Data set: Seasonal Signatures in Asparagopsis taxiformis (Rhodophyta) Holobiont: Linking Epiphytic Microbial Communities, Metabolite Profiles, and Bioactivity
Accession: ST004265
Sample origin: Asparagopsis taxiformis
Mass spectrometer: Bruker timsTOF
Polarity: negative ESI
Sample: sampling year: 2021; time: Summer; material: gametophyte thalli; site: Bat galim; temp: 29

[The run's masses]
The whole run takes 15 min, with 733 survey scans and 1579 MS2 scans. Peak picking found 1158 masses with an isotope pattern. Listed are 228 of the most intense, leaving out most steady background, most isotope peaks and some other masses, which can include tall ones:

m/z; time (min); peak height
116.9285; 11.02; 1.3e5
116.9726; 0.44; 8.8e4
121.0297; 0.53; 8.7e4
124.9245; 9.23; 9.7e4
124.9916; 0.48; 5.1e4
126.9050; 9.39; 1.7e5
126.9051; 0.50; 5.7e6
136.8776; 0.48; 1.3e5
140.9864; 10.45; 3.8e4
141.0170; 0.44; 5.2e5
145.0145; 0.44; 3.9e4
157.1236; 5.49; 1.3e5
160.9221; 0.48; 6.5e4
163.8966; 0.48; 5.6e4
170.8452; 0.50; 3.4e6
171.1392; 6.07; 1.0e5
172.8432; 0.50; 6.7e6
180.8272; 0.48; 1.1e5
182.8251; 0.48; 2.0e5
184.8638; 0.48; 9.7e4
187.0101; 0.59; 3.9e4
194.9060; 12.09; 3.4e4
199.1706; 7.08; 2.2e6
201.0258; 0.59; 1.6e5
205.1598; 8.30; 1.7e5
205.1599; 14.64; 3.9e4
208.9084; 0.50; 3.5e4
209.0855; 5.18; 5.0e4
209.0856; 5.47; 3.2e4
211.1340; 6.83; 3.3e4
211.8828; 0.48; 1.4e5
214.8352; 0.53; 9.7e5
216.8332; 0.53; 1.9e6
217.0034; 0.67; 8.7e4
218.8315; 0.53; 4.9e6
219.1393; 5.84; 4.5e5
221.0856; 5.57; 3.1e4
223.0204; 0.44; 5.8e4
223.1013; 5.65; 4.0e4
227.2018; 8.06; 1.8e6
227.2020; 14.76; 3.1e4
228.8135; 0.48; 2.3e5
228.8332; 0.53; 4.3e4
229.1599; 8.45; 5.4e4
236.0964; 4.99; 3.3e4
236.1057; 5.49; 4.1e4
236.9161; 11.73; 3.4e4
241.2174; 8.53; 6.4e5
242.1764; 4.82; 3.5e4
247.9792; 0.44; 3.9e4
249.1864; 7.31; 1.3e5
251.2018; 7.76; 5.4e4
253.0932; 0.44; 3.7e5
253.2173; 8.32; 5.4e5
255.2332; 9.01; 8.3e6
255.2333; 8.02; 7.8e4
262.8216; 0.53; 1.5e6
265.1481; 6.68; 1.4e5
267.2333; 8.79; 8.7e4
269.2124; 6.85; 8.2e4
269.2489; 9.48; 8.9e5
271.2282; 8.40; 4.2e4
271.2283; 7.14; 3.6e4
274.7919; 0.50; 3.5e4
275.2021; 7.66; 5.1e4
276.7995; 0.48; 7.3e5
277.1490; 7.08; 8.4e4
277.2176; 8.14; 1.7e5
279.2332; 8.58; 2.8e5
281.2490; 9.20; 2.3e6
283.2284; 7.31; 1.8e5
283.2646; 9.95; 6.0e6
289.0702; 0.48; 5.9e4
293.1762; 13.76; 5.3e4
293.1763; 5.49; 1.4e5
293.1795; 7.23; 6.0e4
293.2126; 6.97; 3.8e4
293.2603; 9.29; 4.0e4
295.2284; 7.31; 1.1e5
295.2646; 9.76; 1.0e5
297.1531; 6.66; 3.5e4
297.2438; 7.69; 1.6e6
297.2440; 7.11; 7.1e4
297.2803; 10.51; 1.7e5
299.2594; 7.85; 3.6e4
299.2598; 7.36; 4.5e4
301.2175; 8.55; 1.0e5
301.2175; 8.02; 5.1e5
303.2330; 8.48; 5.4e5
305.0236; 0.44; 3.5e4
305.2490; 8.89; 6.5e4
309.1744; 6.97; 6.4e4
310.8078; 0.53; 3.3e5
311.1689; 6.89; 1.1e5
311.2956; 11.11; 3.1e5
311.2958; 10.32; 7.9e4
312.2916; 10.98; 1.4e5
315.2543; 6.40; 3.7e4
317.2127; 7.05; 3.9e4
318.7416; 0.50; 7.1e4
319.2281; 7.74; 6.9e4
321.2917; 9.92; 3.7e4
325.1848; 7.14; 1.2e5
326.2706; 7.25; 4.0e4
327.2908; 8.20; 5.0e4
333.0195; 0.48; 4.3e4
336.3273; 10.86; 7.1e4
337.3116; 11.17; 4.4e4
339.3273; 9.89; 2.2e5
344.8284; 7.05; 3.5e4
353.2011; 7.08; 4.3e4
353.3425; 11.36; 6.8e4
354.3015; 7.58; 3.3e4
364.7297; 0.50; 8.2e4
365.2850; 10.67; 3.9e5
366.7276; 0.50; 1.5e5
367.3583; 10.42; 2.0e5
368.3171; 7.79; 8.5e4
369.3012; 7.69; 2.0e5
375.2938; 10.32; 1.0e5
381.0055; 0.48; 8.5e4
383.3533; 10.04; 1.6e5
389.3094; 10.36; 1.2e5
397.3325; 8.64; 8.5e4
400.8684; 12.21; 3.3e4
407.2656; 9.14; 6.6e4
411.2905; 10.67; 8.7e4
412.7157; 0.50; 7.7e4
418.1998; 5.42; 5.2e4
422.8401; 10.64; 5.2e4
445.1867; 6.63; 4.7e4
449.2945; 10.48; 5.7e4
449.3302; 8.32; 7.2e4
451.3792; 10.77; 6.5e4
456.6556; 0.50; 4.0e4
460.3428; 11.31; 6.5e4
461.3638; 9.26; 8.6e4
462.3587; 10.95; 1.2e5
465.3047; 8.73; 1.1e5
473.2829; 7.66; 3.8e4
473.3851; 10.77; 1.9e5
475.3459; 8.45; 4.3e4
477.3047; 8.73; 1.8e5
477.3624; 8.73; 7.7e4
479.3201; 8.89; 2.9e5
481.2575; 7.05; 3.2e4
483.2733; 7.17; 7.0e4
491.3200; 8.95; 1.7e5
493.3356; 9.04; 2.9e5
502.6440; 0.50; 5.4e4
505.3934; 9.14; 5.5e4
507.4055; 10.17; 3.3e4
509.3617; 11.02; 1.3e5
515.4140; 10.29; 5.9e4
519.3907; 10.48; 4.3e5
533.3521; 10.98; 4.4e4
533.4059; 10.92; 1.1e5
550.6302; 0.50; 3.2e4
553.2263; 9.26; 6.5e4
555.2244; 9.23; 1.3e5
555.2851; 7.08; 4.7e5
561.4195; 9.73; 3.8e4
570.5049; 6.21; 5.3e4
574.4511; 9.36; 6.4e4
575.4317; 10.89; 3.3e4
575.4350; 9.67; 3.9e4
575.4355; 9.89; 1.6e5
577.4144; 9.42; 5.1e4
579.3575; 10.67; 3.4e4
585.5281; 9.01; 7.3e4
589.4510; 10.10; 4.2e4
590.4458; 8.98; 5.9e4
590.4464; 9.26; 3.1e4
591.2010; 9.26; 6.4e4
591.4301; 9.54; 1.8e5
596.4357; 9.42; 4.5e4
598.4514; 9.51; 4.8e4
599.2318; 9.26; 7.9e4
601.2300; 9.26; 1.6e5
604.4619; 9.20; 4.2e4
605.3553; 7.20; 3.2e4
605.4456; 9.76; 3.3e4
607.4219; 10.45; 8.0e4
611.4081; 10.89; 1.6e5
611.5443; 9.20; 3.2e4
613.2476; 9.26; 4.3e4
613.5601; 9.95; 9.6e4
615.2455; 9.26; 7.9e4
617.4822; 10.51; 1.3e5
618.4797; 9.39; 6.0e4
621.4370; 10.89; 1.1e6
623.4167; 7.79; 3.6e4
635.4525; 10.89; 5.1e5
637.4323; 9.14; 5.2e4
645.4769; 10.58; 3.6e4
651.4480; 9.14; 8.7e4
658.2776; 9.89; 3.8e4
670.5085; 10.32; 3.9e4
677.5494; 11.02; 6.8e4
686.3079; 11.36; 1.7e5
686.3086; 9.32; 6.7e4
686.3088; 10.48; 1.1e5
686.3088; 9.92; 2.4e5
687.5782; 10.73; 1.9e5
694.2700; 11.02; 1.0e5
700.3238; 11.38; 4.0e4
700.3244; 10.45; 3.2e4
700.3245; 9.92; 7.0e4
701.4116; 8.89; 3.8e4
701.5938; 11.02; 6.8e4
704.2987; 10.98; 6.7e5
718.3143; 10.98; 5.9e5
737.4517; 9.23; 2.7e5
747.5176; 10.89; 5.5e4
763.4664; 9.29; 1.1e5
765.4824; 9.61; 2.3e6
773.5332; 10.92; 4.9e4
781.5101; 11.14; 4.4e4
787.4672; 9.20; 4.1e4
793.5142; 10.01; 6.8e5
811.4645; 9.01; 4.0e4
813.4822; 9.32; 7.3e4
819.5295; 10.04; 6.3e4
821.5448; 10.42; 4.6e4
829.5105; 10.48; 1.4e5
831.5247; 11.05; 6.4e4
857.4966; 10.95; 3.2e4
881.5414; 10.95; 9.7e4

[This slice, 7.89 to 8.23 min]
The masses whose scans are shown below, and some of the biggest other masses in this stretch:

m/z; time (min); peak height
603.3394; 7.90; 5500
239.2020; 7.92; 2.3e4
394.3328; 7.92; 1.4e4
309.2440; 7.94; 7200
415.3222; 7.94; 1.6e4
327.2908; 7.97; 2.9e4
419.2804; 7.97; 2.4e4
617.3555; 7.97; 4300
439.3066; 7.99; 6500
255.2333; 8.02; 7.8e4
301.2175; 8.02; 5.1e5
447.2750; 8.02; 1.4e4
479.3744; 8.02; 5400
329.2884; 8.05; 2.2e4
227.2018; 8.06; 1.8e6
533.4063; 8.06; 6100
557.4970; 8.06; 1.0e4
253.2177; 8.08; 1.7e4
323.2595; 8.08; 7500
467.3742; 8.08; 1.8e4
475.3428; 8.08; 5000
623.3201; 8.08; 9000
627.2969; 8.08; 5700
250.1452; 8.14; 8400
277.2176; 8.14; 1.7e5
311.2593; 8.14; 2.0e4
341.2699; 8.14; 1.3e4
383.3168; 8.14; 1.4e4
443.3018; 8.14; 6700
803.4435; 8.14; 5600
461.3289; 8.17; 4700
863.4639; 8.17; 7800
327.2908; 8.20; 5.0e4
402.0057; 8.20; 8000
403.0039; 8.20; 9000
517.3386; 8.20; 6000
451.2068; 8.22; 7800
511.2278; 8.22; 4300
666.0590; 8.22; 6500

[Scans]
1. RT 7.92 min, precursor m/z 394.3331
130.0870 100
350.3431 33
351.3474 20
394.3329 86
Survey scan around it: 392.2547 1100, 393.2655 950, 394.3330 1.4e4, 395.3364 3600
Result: Ion C24H44NO3-, likely [M-H]- of C24H45NO3; structure open. Estimated probability 0.90. Class: Carboxylic acids and derivatives.
Peak formulas, by exact mass:
394.3329 C24H44NO3- precursor
350.3431 C23H44NO- loss of CO2
130.0870 C6H12NO2-

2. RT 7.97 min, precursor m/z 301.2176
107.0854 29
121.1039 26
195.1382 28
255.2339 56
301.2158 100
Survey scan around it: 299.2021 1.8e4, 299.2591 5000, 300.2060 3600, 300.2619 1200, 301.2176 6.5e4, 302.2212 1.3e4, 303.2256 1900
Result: The ion is C20H29O2-. This scan alone may not settle the call.

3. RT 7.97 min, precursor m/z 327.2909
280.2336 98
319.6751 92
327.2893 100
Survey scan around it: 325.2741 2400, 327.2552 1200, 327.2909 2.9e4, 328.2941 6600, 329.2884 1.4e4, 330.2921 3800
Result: The ion is C20H39O3-. This scan alone may not settle the call. Much of the strong signal is not assigned to this ion.

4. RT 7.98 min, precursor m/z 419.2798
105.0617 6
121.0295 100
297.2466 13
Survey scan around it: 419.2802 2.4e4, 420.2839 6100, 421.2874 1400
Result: The ion is C25H39O5-. Estimated probability 0.91.
Candidates for C25H40O5 [M-H]-, with the chance of each:
10-benzoyloxy-9-hydroxyoctadecanoic acid, CCCCCCCCC(OC(=O)c1ccccc1)C(O)CCCCCCCC(=O)O, p=0.07
13-benzoyloxy-12-hydroxyoctadecanoic acid, CCCCCC(OC(=O)c1ccccc1)C(O)CCCCCCCCCCC(=O)O, p=0.06
none of these, p=0.87
Peak formulas, by exact mass:
121.0295 C7H5O2-

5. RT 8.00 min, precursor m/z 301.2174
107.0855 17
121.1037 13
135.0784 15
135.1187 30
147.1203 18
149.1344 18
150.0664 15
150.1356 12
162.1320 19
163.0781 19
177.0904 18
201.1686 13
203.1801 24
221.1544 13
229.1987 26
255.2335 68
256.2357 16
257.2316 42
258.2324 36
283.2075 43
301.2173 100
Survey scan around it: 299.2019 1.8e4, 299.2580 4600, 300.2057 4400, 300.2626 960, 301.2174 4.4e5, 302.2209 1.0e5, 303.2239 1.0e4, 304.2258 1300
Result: Ion C20H29O2-, likely [M-H]- of C20H30O2; structure open.

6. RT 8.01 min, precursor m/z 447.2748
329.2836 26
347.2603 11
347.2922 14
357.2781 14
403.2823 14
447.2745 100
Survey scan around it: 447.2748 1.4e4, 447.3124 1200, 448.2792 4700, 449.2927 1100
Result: Best ion formula, uncertain: C26H39O6-. This scan alone may not settle the call.

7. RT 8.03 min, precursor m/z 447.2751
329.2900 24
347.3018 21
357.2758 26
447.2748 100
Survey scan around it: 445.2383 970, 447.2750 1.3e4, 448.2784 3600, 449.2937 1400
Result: Best ion formula, uncertain: C26H39O6-. This scan alone may not settle the call.

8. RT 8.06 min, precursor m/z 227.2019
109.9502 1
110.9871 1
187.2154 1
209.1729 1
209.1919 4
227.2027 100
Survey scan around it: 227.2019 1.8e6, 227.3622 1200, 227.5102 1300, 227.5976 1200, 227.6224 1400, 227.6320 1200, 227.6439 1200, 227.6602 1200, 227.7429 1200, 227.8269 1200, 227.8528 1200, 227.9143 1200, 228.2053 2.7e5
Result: Ion C14H27O2-, likely [M-H]- of C14H28O2; structure open. Estimated probability 0.76. Class: Fatty Acyls.
Peak formulas, by exact mass:
227.2027 C14H27O2- precursor
209.1919 C14H25O- loss of H2O

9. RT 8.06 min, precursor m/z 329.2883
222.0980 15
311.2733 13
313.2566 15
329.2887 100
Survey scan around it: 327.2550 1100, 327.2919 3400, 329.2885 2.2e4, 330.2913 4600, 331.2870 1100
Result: Best ion formula, uncertain: C20H39O3-. What was isolated is the M+2 isotope of that ion.

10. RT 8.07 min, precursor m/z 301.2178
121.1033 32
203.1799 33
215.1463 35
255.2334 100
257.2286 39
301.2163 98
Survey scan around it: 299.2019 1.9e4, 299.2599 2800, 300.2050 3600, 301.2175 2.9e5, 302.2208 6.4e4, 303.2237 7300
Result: The ion is C20H29O2-. This scan alone may not settle the call.

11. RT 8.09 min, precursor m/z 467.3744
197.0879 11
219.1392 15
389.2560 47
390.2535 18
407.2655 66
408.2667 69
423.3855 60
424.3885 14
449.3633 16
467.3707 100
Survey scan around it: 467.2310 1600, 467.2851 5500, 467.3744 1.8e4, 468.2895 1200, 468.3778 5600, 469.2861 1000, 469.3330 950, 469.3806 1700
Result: Mass differences fit H2O to 449.3633, CO2 to 423.3855. No formula scored well. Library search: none.

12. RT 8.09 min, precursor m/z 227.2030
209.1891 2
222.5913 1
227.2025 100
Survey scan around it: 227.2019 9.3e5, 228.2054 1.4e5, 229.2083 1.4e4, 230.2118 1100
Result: Best ion formula, uncertain: C14H27O2-. This scan alone may not settle the call.

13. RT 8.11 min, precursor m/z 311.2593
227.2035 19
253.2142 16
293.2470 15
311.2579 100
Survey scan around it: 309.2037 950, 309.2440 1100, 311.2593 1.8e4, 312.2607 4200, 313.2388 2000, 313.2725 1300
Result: The ion is C19H35O3-. This scan alone may not settle the call.

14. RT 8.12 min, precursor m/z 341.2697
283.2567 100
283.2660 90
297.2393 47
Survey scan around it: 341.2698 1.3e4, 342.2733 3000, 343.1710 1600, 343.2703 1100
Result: The ion is C20H37O4-. This scan alone may not settle the call. Much of the strong signal is not assigned to this ion.

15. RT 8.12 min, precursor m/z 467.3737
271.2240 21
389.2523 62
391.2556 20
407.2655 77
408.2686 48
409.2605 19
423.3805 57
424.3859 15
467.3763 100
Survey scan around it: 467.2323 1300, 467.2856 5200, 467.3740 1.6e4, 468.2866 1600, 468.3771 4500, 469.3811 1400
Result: Best ion formula, uncertain: C28H51O5-. Much of the strong signal is not assigned to this ion.

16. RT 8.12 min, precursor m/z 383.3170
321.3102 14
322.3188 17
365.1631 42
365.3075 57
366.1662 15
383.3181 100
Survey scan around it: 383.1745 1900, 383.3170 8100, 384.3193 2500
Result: Ion C23H43O4-, likely [M-H]- of C23H44O4; structure open.

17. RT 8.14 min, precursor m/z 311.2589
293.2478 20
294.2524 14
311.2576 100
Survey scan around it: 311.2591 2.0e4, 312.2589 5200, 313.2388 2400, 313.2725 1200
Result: Ion C19H35O3-, likely [M-H]- of C19H36O3; structure open. This scan alone may not settle the call. Estimated probability 0.74.
Peak formulas, by exact mass:
311.2576 C19H35O3- precursor
293.2478 C19H33O2- loss of H2O

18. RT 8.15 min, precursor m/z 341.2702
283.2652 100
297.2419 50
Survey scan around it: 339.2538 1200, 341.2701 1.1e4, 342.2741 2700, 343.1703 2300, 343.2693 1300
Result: The ion is C20H37O4-. This scan alone may not settle the call. Estimated probability 0.93.
Candidates for C20H38O4 [M-H]-, with the chance of each:
FAHFA 18:0/2:0, CCCCCCCCCCCCCCCCCC(=O)OCC(=O)O, p=0.11
none of these, p=0.89
Peak formulas, by exact mass:
283.2652 C18H35O2- loss of C2H2O2

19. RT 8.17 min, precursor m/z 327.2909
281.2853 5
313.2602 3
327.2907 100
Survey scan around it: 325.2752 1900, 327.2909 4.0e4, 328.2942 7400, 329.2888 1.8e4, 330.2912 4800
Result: The ion is C20H39O3-. This scan alone may not settle the call. Estimated probability 0.98.
Peak formulas, by exact mass:
327.2907 C20H39O3- precursor
281.2853 C19H37O- loss of CH2O2

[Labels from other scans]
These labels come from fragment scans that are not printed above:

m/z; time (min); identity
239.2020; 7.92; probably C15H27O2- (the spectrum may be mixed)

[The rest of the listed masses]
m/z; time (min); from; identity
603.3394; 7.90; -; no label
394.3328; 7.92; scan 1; probably C24H45NO3 [M-H]-
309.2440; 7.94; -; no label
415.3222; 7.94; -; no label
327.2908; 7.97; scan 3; probably C20H39O3- (the spectrum may be mixed)
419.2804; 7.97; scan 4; C25H39O5-
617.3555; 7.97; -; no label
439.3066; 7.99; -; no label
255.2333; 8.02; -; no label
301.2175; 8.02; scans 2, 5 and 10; probably C20H30O2 [M-H]-
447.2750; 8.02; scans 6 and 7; tentatively C26H39O6-
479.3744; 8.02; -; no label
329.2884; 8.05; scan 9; perhaps an isotope peak of C20H39O3-
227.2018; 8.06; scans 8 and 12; probably C14H28O2 [M-H]-
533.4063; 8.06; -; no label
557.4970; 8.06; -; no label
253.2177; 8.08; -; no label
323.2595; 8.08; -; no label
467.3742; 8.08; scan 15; tentatively C28H51O5- (the spectrum may be mixed)
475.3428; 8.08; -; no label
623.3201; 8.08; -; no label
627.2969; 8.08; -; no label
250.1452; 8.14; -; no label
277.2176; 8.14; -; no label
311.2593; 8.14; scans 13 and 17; probably C19H36O3 [M-H]-
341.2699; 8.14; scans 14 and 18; probably C20H37O4- (the spectrum may be mixed)
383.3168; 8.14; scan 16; probably C23H44O4 [M-H]-
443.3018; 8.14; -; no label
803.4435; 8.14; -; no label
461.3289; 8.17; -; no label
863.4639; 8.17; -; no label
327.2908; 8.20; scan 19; probably C20H39O3-
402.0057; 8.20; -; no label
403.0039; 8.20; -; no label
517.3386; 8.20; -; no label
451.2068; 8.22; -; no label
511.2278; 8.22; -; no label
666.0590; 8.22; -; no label